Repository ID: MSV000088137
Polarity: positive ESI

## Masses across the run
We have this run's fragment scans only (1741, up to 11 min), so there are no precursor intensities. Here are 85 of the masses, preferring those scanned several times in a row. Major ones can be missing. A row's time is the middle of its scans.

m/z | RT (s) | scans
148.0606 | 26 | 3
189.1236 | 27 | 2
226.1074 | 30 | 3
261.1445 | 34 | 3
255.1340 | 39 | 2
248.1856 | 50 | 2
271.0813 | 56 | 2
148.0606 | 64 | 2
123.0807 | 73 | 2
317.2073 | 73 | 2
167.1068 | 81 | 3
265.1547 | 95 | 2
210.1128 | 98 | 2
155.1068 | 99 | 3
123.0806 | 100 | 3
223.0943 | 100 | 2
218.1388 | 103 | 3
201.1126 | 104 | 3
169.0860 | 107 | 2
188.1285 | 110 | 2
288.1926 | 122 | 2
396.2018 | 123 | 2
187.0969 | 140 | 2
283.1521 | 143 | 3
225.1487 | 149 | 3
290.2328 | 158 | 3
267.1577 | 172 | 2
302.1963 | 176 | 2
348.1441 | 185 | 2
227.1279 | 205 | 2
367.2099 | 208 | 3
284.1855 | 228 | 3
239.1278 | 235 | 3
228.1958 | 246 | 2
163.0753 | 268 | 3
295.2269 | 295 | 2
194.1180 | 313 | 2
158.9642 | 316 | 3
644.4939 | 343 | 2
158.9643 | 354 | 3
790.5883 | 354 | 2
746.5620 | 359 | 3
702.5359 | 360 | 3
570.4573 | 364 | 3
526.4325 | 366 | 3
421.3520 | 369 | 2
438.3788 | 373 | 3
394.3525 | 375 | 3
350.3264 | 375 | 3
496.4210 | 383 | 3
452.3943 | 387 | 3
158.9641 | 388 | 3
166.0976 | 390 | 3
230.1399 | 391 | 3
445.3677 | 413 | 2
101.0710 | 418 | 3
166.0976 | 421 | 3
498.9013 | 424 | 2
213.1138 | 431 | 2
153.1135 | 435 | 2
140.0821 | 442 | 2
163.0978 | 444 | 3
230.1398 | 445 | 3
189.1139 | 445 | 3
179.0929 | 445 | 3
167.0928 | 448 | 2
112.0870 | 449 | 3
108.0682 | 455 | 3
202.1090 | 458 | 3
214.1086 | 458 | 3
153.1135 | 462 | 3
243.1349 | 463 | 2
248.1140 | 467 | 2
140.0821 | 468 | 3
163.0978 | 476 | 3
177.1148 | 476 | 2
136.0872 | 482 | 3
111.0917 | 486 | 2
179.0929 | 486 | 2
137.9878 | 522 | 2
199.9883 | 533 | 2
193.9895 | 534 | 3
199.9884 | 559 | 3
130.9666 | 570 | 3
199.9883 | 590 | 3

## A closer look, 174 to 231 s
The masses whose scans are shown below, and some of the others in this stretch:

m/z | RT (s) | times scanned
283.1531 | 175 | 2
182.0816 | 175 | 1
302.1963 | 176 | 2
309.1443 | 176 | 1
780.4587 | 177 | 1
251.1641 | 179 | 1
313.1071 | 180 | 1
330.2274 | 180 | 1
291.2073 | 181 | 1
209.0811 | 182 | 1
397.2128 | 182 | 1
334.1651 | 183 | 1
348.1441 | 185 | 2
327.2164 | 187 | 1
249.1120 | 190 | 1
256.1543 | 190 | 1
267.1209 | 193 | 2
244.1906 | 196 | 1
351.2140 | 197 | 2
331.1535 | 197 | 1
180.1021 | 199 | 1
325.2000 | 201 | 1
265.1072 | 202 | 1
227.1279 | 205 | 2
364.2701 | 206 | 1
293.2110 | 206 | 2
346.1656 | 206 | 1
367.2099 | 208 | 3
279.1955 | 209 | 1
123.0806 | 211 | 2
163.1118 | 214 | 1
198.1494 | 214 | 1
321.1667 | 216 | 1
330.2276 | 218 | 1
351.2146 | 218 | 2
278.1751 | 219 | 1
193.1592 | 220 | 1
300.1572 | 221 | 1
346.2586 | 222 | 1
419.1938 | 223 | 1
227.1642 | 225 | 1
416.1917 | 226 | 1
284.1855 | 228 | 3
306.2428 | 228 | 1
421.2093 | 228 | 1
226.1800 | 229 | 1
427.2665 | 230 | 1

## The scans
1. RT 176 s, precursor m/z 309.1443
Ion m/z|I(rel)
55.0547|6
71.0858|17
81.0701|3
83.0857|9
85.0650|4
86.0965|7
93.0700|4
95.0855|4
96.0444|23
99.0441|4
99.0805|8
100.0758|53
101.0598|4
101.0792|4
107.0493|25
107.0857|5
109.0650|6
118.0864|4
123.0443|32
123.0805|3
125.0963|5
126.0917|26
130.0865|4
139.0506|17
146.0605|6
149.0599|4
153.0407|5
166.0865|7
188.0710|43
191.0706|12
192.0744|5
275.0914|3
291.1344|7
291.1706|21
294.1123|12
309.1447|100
Tentative composition C15H21N2O5+. Confidence 0.76.
Peak formulas, by exact mass: 55.0547 C4H7+ | 71.0858 C5H11+ | 81.0701 C6H9+ | 83.0857 C6H11+ | 85.0650 C5H9O+ | 86.0965 C5H12N+ | 93.0700 C7H9+ | 95.0855 C7H11+ | 96.0444 C5H6NO+ | 99.0441 C5H7O2+ | 99.0805 C6H11O+ | 100.0758 C5H10NO+ | 101.0598 C5H9O2+ | 107.0493 C7H7O+ | 107.0857 C8H11+ | 109.0650 C7H9O+ | 118.0864 C5H12NO2+ | 123.0443 C7H7O2+ | 123.0805 C8H11O+ | 125.0963 C8H13O+ | 126.0917 C7H12NO+ | 130.0865 C6H12NO2+ | 139.0506 C6H7N2O2+ | 146.0605 C9H8NO+ | 149.0599 C9H9O2+ | 166.0865 C9H12NO2+ | 188.0710 C11H10NO2+ | 191.0706 C11H11O3+ | 291.1344 C15H19N2O4+ (H2O lost) | 309.1447 C15H21N2O5+ precursor

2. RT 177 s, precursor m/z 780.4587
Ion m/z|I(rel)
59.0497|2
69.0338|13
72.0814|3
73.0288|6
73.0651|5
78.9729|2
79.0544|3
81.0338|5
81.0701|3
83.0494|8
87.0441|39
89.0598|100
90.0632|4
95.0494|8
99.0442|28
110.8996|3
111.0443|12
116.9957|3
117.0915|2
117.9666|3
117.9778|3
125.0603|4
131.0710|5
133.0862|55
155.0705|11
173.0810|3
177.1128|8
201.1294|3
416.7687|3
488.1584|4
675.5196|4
By mass alone: 155.0705 C8H11O3+, 133.0862 C6H13O3+, 111.0443 C6H7O2+, 99.0442 C5H7O2+, 95.0494 C6H7O+, 89.0598 C4H9O2+, 87.0441 C4H7O2+, 83.0494 C5H7O+, 73.0288 C3H5O2+, 69.0338 C4H5O+.

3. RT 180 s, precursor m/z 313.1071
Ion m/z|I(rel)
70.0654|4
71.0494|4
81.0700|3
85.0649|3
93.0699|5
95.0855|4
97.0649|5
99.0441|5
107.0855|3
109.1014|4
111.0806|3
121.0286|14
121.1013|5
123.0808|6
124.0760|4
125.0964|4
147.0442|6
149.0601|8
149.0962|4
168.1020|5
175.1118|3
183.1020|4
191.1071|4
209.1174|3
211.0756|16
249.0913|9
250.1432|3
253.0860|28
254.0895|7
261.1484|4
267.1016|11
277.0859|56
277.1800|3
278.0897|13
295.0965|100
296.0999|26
Composition C18H17O5+; not identified further. Confidence 1.00.
Peak formulas, by exact mass: 93.0699 C7H9+ | 97.0649 C6H9O+ | 99.0441 C5H7O2+ | 121.0286 C7H5O2+ | 123.0808 C8H11O+ | 147.0442 C9H7O2+ | 149.0601 C9H9O2+ | 149.0962 C10H13O+ | 211.0756 C14H11O2+ | 249.0913 C17H13O2+ (CH2O2 + H2O lost) | 253.0860 C16H13O3+ (C2H4O2 lost) | 267.1016 C17H15O3+ (CH2O2 lost) | 277.0859 C18H13O3+ (2 H2O lost) | 295.0965 C18H15O4+ (H2O lost)

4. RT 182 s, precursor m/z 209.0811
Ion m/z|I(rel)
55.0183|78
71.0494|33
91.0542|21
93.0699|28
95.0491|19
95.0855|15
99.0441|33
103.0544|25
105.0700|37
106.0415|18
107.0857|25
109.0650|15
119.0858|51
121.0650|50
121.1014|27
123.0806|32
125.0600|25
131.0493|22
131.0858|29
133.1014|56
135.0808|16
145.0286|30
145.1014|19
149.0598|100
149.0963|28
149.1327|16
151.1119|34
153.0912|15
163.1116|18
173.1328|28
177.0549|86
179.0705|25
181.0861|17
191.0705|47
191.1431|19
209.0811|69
Composition C11H13O4+; not identified further. Confidence 1.00.
Peak formulas, by exact mass: 55.0183 C3H3O+ | 71.0494 C4H7O+ | 91.0542 C7H7+ | 93.0699 C7H9+ | 95.0491 C6H7O+ | 95.0855 C7H11+ | 99.0441 C5H7O2+ | 103.0544 C8H7+ | 105.0700 C8H9+ | 106.0415 C7H6O+• | 107.0857 C8H11+ | 109.0650 C7H9O+ | 119.0858 C9H11+ (C2H2O4 lost) | 121.0650 C8H9O+ (C3H4O3 lost) | 121.1014 C9H13+ (C2O4 lost) | 123.0806 C8H11O+ (C3H2O3 lost) | 125.0600 C7H9O2+ (C4H4O2 lost) | 131.0493 C9H7O+ (C2H6O3 lost) | 131.0858 C10H11+ (CH2O4 lost) | 135.0808 C9H11O+ (C2H2O3 lost) | 145.0286 C9H5O2+ | 149.0598 C9H9O2+ (C2H4O2 lost) | 153.0912 C9H13O2+ (C2O2 lost) | 177.0549 C10H9O3+ (CH4O lost) | 179.0705 C10H11O3+ (CH2O lost) | 181.0861 C10H13O3+ (CO lost) | 191.0705 C11H11O3+ (H2O lost) | 209.0811 C11H13O4+ precursor

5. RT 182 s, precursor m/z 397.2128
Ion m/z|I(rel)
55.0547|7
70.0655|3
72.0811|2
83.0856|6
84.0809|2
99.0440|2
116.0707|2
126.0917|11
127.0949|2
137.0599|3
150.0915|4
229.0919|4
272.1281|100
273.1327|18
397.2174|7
Tentative composition C23H29N2O4+. Confidence 0.67.
Peak formulas, by exact mass: 55.0547 C4H7+ | 83.0856 C6H11+ | 126.0917 C7H12NO+ | 272.1281 C16H18NO3+

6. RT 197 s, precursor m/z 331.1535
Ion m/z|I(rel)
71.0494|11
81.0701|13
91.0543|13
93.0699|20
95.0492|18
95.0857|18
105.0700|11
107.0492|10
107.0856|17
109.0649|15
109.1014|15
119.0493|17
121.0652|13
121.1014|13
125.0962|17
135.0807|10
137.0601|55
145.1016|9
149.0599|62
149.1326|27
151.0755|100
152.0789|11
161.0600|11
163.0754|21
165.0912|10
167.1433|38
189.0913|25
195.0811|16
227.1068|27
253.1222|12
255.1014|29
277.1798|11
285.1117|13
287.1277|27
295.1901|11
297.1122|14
Composition C19H23O5+; not identified further. Confidence 1.00.
Peak formulas, by exact mass: 71.0494 C4H7O+ | 81.0701 C6H9+ | 91.0543 C7H7+ | 93.0699 C7H9+ | 95.0492 C6H7O+ | 95.0857 C7H11+ | 105.0700 C8H9+ | 107.0492 C7H7O+ | 107.0856 C8H11+ | 109.0649 C7H9O+ | 109.1014 C8H13+ | 119.0493 C8H7O+ | 121.0652 C8H9O+ | 121.1014 C9H13+ | 125.0962 C8H13O+ | 135.0807 C9H11O+ | 137.0601 C8H9O2+ | 145.1016 C11H13+ | 149.0599 C9H9O2+ | 149.1326 C11H17+ | 151.0755 C9H11O2+ | 161.0600 C10H9O2+ | 163.0754 C10H11O2+ | 165.0912 C10H13O2+ | 167.1433 C11H19O+ | 189.0913 C12H13O2+ | 195.0811 C14H11O+ | 227.1068 C15H15O2+ | 253.1222 C17H17O2+ (C2H6O3 lost) | 255.1014 C16H15O3+ (C3H8O2 lost) | 285.1117 C17H17O4+ (C2H6O lost) | 287.1277 C17H19O4+ (C2H4O lost) | 297.1122 C18H17O4+

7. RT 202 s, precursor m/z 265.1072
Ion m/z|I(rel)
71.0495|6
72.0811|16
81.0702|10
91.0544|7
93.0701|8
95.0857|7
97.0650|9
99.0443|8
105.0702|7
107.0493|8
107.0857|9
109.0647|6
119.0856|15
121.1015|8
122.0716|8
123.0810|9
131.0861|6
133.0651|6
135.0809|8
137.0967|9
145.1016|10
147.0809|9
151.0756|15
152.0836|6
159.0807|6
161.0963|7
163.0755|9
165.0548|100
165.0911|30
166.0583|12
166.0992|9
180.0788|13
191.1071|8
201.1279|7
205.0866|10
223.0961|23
Composition C14H17O5+; not identified further. Confidence 1.00.
Peak formulas, by exact mass: 71.0495 C4H7O+ | 81.0702 C6H9+ | 91.0544 C7H7+ | 93.0701 C7H9+ | 95.0857 C7H11+ | 97.0650 C6H9O+ | 99.0443 C5H7O2+ | 105.0702 C8H9+ | 107.0493 C7H7O+ | 107.0857 C8H11+ | 109.0647 C7H9O+ | 119.0856 C9H11+ | 121.1015 C9H13+ | 123.0810 C8H11O+ | 131.0861 C10H11+ | 133.0651 C9H9O+ | 135.0809 C9H11O+ | 137.0967 C9H13O+ | 145.1016 C11H13+ | 147.0809 C10H11O+ | 151.0756 C9H11O2+ | 159.0807 C11H11O+ | 161.0963 C11H13O+ | 163.0755 C10H11O2+ | 165.0548 C9H9O3+ | 165.0911 C10H13O2+ | 180.0788 C10H12O3+• | 191.1071 C12H15O2+ (C2H2O3 lost) | 205.0866 C12H13O3+ (C2H4O2 lost) | 223.0961 C12H15O4+ (C2H2O lost)

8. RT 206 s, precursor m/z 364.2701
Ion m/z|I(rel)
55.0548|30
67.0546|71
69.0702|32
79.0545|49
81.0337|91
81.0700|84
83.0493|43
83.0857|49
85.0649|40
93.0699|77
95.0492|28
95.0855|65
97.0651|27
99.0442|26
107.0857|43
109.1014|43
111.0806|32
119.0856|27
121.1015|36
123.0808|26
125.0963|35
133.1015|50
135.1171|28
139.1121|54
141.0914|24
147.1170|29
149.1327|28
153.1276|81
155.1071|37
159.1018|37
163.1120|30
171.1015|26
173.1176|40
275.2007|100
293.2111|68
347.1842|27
Ion C18H38NO6+, likely [M+NH4]+ of C18H34O6; structure open. Confidence 0.95.
Peak formulas, by exact mass: 55.0548 C4H7+ | 67.0546 C5H7+ | 69.0702 C5H9+ | 79.0545 C6H7+ | 81.0337 C5H5O+ | 81.0700 C6H9+ | 83.0493 C5H7O+ | 83.0857 C6H11+ | 85.0649 C5H9O+ | 93.0699 C7H9+ | 95.0492 C6H7O+ | 95.0855 C7H11+ | 97.0651 C6H9O+ | 99.0442 C5H7O2+ | 107.0857 C8H11+ | 109.1014 C8H13+ | 111.0806 C7H11O+ | 119.0856 C9H11+ | 121.1015 C9H13+ | 123.0808 C8H11O+ | 125.0963 C8H13O+ | 133.1015 C10H13+ | 135.1171 C10H15+ | 139.1121 C9H15O+ | 141.0914 C8H13O2+ | 147.1170 C11H15+ | 149.1327 C11H17+ | 153.1276 C10H17O+ | 155.1071 C9H15O2+ | 159.1018 C8H15O3+ | 163.1120 C11H15O+ | 171.1015 C9H15O3+ | 173.1176 C9H17O3+ | 275.2007 C18H27O2+ | 293.2111 C18H29O3+

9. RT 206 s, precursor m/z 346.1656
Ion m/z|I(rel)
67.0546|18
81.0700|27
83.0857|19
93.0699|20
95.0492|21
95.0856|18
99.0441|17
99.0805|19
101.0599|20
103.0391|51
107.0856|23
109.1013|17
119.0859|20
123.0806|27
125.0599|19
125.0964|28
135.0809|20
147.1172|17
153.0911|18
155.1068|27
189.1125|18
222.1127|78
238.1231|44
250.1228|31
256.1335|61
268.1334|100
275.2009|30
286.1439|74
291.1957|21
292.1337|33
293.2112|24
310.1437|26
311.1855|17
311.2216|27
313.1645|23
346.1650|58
Composition C19H24NO5+; not identified further. Confidence 0.99.
Peak formulas, by exact mass: 67.0546 C5H7+ | 81.0700 C6H9+ | 83.0857 C6H11+ | 93.0699 C7H9+ | 95.0492 C6H7O+ | 95.0856 C7H11+ | 99.0441 C5H7O2+ | 99.0805 C6H11O+ | 101.0599 C5H9O2+ | 103.0391 C4H7O3+ | 107.0856 C8H11+ | 109.1013 C8H13+ | 119.0859 C9H11+ | 123.0806 C8H11O+ | 125.0599 C7H9O2+ | 125.0964 C8H13O+ | 135.0809 C9H11O+ | 147.1172 C11H15+ | 153.0911 C9H13O2+ | 155.1068 C9H15O2+ | 189.1125 C9H17O4+ | 222.1127 C12H16NO3+ | 238.1231 C16H16NO+ | 250.1228 C17H16NO+ | 256.1335 C16H18NO2+ (C3H6O3 lost) | 268.1334 C17H18NO2+ (C2H6O3 lost) | 286.1439 C17H20NO3+ (C2H4O2 lost) | 292.1337 C19H18NO2+ (3 H2O lost) | 310.1437 C19H20NO3+ (2 H2O lost) | 346.1650 C19H24NO5+ precursor

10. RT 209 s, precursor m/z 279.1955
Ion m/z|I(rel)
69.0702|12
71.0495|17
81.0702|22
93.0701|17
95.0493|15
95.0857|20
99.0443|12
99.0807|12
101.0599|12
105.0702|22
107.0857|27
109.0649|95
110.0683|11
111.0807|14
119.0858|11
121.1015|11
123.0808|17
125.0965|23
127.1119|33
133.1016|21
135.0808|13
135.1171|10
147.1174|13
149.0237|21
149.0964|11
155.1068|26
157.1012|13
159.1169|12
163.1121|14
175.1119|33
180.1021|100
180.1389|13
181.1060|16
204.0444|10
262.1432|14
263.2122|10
Composition C17H27O3+; not identified further. Confidence 0.99.
Peak formulas, by exact mass: 69.0702 C5H9+ | 71.0495 C4H7O+ | 81.0702 C6H9+ | 93.0701 C7H9+ | 95.0493 C6H7O+ | 95.0857 C7H11+ | 99.0443 C5H7O2+ | 99.0807 C6H11O+ | 101.0599 C5H9O2+ | 105.0702 C8H9+ | 107.0857 C8H11+ | 109.0649 C7H9O+ | 111.0807 C7H11O+ | 119.0858 C9H11+ | 121.1015 C9H13+ | 123.0808 C8H11O+ | 125.0965 C8H13O+ | 127.1119 C8H15O+ | 133.1016 C10H13+ | 135.0808 C9H11O+ | 135.1171 C10H15+ | 147.1174 C11H15+ | 149.0964 C10H13O+ | 155.1068 C9H15O2+ | 159.1169 C12H15+ | 163.1121 C11H15O+ | 175.1119 C12H15O+

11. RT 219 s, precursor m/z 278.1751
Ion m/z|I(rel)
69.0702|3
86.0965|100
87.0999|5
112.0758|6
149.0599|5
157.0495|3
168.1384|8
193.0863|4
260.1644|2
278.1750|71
Composition C16H24NO3+; not identified further. Confidence 1.00. Likely class: Piperidines.
Peak formulas, by exact mass: 86.0965 C5H12N+ | 112.0758 C6H10NO+ | 149.0599 C9H9O2+ | 168.1384 C10H18NO+ | 193.0863 C11H13O3+ (C5H11N lost) | 278.1750 C16H24NO3+ precursor

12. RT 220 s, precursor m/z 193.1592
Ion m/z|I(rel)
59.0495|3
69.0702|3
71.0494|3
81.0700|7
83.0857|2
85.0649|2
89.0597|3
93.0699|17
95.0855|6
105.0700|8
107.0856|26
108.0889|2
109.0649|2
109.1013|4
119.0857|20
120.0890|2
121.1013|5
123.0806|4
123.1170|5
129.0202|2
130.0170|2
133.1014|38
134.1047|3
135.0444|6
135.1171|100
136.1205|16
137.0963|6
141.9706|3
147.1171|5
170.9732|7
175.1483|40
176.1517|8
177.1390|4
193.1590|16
Ion C13H21O+, likely [M+H]+ of C13H20O; structure open. Confidence 0.79.
Structure candidates for C13H20O [M+H]+, most likely first: Ionone, CC(=O)C=CC1C(C)=CCCC1(C)C, p=0.10 | 1-(3-methyl-6-prop-1-en-2-ylcyclohex-2-en-1-yl)propan-2-one, C=C(C)C1CCC(C)=CC1CC(C)=O, p=0.05 | pseudoionone, CC(=O)C=CC=C(C)CCC=C(C)C, p=0.04 | none of these, p=0.81
Peak formulas, by exact mass: 81.0700 C6H9+ | 93.0699 C7H9+ | 95.0855 C7H11+ (C6H10O lost) | 105.0700 C8H9+ (C5H12O lost) | 107.0856 C8H11+ (C5H10O lost) | 109.1013 C8H13+ (C5H8O lost) | 119.0857 C9H11+ (C4H10O lost) | 121.1013 C9H13+ (C4H8O lost) | 123.1170 C9H15+ (C4H6O lost) | 133.1014 C10H13+ (C3H8O lost) | 135.1171 C10H15+ (C3H6O lost) | 137.0963 C9H13O+ (C4H8 lost) | 147.1171 C11H15+ (C2H6O lost) | 175.1483 C13H19+ (H2O lost) | 193.1590 C13H21O+ precursor

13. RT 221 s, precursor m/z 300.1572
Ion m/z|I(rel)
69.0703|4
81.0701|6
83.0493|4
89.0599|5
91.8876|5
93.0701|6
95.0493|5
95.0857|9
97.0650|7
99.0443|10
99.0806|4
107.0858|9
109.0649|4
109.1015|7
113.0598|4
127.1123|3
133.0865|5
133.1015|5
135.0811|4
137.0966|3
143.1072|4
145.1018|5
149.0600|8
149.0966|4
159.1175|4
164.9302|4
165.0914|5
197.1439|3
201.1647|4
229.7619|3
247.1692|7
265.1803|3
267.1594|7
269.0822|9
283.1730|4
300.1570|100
[M+Na]+ of C16H23NO3; best candidate, uncertain: O=C(CCCCc1ccc(O)c(O)c1)N1CCCCC1. This ion alone may not settle the call. Confidence 0.53.
Peak formulas, by exact mass: 69.0703 C5H9+ | 81.0701 C6H9+ | 83.0493 C5H7O+ | 93.0701 C7H9+ | 95.0493 C6H7O+ | 95.0857 C7H11+ | 97.0650 C6H9O+ | 99.0443 C5H7O2+ | 99.0806 C6H11O+ | 107.0858 C8H11+ | 109.0649 C7H9O+ | 109.1015 C8H13+ | 113.0598 C6H9O2+ | 127.1123 C8H15O+ | 133.1015 C10H13+ | 135.0811 C9H11O+ | 137.0966 C9H13O+ | 143.1072 C8H15O2+ | 145.1018 C11H13+ | 149.0600 C9H9O2+ | 149.0966 C10H13O+ | 159.1175 C12H15+ | 165.0914 C10H13O2+ | 201.1647 C15H21+ (CH2NNaO3 lost) | 247.1692 C16H23O2+ (NNaO lost) | 300.1570 C16H23NNaO3+ precursor

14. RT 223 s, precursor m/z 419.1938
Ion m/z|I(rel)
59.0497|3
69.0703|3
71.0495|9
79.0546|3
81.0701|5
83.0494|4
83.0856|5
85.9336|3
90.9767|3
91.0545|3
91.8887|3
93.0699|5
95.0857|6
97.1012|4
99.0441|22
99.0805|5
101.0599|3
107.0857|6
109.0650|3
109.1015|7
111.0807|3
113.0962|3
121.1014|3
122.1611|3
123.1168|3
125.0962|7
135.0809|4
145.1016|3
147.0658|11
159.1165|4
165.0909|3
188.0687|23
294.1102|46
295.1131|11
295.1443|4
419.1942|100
Tentative composition C23H28N2NaO4+. This ion alone may not settle the call. Confidence 0.75.
Peak formulas, by exact mass: 59.0497 C3H7O+ | 69.0703 C5H9+ | 71.0495 C4H7O+ | 79.0546 C6H7+ | 81.0701 C6H9+ | 83.0494 C5H7O+ | 83.0856 C6H11+ | 91.0545 C7H7+ | 93.0699 C7H9+ | 95.0857 C7H11+ | 97.1012 C7H13+ | 99.0441 C5H7O2+ | 99.0805 C6H11O+ | 101.0599 C5H9O2+ | 107.0857 C8H11+ | 109.0650 C7H9O+ | 109.1015 C8H13+ | 111.0807 C7H11O+ | 113.0962 C7H13O+ | 121.1014 C9H13+ | 123.1168 C9H15+ | 125.0962 C8H13O+ | 135.0809 C9H11O+ | 145.1016 C11H13+ | 147.0658 C6H11O4+ | 159.1165 C12H15+ | 165.0909 C10H13O2+ | 188.0687 C9H11NNaO2+ | 294.1102 C16H17NNaO3+ | 295.1443 C18H19N2O2+ | 419.1942 C23H28N2NaO4+ precursor

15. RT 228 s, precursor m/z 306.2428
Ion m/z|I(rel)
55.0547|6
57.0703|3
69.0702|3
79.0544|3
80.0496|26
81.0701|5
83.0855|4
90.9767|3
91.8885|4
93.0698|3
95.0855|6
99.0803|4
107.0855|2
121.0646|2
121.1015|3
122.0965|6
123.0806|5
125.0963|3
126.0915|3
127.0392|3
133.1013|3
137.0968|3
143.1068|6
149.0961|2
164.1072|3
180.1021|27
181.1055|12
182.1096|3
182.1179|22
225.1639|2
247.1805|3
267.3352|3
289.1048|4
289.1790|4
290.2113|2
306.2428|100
Composition C19H32NO2+; not identified further. Confidence 0.99.
Structure candidates for C19H32NO2 [M]+, most likely first: 14-pyridin-1-ium-1-yltetradecanoic acid, O=C(O)CCCCCCCCCCCCC[n+]1ccccc1, p=0.11 | none of these, p=0.89
Peak formulas, by exact mass: 55.0547 C4H7+ | 57.0703 C4H9+ | 69.0702 C5H9+ | 79.0544 C6H7+ | 80.0496 C5H6N+ | 81.0701 C6H9+ | 83.0855 C6H11+ | 93.0698 C7H9+ | 95.0855 C7H11+ | 99.0803 C6H11O+ | 107.0855 C8H11+ | 121.0646 C8H9O+ | 121.1015 C9H13+ | 122.0965 C8H12N+ | 123.0806 C8H11O+ | 125.0963 C8H13O+ | 126.0915 C7H12NO+ | 133.1013 C10H13+ | 137.0968 C9H13O+ | 143.1068 C8H15O2+ | 149.0961 C10H13O+ | 164.1072 C10H14NO+ | 180.1021 C10H14NO2+ | 182.1179 C10H16NO2+ | 225.1639 C17H21+ | 290.2113 C18H28NO2+ (CH4 lost) | 306.2428 C19H32NO2+ precursor

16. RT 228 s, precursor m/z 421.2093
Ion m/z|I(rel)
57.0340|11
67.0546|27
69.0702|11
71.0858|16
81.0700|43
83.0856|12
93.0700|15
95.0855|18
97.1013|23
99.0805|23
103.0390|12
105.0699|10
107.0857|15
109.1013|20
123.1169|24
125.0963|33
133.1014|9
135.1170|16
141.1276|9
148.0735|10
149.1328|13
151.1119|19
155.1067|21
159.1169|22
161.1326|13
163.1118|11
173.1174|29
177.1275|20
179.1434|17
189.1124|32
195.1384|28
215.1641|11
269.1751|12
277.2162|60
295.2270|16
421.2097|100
Ion C23H30N2NaO4+, likely [M+Na]+ of C23H30N2O4; structure open. This ion alone may not settle the call. Confidence 0.79.
Peak formulas, by exact mass: 57.0340 C3H5O+ | 67.0546 C5H7+ | 69.0702 C5H9+ | 71.0858 C5H11+ | 81.0700 C6H9+ | 83.0856 C6H11+ | 93.0700 C7H9+ | 95.0855 C7H11+ | 97.1013 C7H13+ | 99.0805 C6H11O+ | 103.0390 C4H7O3+ | 105.0699 C8H9+ | 107.0857 C8H11+ | 109.1013 C8H13+ | 123.1169 C9H15+ | 125.0963 C8H13O+ | 133.1014 C10H13+ | 135.1170 C10H15+ | 141.1276 C9H17O+ | 148.0735 C7H11NNaO+ | 149.1328 C11H17+ | 151.1119 C10H15O+ | 155.1067 C9H15O2+ | 159.1169 C12H15+ | 161.1326 C12H17+ | 163.1118 C11H15O+ | 173.1174 C9H17O3+ | 177.1275 C12H17O+ | 179.1434 C12H19O+ | 189.1124 C9H17O4+ | 195.1384 C12H19O2+ | 215.1641 C12H23O3+ | 269.1751 C15H25O4+ | 421.2097 C23H30N2NaO4+ precursor

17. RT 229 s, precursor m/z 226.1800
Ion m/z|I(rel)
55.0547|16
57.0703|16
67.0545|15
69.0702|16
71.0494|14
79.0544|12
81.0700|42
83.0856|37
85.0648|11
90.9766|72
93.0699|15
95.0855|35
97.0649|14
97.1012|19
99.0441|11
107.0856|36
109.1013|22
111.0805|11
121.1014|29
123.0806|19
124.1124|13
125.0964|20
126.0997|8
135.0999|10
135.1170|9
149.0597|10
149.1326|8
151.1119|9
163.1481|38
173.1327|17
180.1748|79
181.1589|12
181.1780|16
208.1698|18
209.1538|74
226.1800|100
Composition C13H24NO2+; not identified further. Confidence 0.98.
Peak formulas, by exact mass: 55.0547 C4H7+ | 57.0703 C4H9+ | 67.0545 C5H7+ | 69.0702 C5H9+ | 71.0494 C4H7O+ | 79.0544 C6H7+ | 81.0700 C6H9+ | 83.0856 C6H11+ | 85.0648 C5H9O+ | 93.0699 C7H9+ | 95.0855 C7H11+ | 97.0649 C6H9O+ | 97.1012 C7H13+ | 99.0441 C5H7O2+ | 107.0856 C8H11+ | 109.1013 C8H13+ | 111.0805 C7H11O+ | 121.1014 C9H13+ | 123.0806 C8H11O+ | 124.1124 C8H14N+ | 125.0964 C8H13O+ | 135.1170 C10H15+ (C3H9NO2 lost) | 149.1326 C11H17+ (C2H7NO2 lost) | 151.1119 C10H15O+ (C3H9NO lost) | 163.1481 C12H19+ (CH5NO2 lost) | 173.1327 C13H17+ (2 H2O + NH3 lost) | 180.1748 C12H22N+ (CH2O2 lost) | 181.1589 C12H21O+ (CH3NO lost) | 208.1698 C13H22NO+ (H2O lost) | 209.1538 C13H21O2+ (NH3 lost) | 226.1800 C13H24NO2+ precursor

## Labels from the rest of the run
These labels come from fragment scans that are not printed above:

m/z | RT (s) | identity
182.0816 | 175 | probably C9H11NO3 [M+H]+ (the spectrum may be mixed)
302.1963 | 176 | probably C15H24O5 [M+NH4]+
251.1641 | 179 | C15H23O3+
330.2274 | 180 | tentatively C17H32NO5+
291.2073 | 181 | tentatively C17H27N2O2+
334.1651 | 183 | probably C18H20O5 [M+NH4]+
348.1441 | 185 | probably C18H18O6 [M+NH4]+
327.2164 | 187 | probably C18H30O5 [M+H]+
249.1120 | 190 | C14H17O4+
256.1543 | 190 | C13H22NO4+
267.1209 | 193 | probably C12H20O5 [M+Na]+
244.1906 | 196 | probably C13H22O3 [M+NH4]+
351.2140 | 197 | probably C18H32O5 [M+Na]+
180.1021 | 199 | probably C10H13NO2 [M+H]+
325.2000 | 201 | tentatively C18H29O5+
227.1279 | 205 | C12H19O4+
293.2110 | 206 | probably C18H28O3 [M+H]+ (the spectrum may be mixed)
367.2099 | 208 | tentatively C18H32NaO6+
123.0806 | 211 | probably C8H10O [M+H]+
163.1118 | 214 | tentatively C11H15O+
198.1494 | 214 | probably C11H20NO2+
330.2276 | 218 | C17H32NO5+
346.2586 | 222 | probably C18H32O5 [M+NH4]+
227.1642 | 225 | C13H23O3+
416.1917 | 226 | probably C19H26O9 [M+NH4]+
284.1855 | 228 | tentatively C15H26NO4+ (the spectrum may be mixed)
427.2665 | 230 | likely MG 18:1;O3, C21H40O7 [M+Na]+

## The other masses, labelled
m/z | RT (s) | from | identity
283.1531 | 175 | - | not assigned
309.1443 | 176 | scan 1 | tentatively C15H21N2O5+
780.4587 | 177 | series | probably an ethoxylated polymer, one of a series with steps of C2H4O
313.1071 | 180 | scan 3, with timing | probably [M+H-H2O]+ of the molecule that gives 348.1441 (C18H18O6)
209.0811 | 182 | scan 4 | C11H13O4+
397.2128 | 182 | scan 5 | tentatively C23H29N2O4+
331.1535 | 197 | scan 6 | C19H23O5+
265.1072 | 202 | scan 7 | C14H17O5+
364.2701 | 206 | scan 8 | probably C18H34O6 [M+NH4]+
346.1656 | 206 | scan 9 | C19H24NO5+
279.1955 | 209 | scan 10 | C17H27O3+
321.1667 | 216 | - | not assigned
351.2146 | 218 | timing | probably [M+Na]+ of the molecule that gives 346.2586 (C18H32O5)
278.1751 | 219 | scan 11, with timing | probably [M+H]+ of the molecule that gives 300.1572 (tentatively O=C(CCCCc1ccc(O)c(O)c1)N1CCCCC1)
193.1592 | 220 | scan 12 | probably C13H20O [M+H]+
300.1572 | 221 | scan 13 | tentatively O=C(CCCCc1ccc(O)c(O)c1)N1CCCCC1, C16H23NO3 [M+Na]+
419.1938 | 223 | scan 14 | tentatively C23H28N2NaO4+
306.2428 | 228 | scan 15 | C19H32NO2+
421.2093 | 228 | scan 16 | probably C23H30N2O4 [M+Na]+
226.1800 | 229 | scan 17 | C13H24NO2+

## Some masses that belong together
- At 185 s, 2 masses probably come from one molecule, C18H18O6: 348.1441 [M+NH4]+ and 313.1071 [M+H-H2O]+.
- At 221 s, 2 masses probably come from one molecule, tentatively O=C(CCCCc1ccc(O)c(O)c1)N1CCCCC1 (C16H23NO3): 300.1572 [M+Na]+ and 278.1751 [M+H]+.
- At 222 s, 2 masses probably come from one molecule, C18H32O5: 346.2586 [M+NH4]+ and 351.2146 [M+Na]+.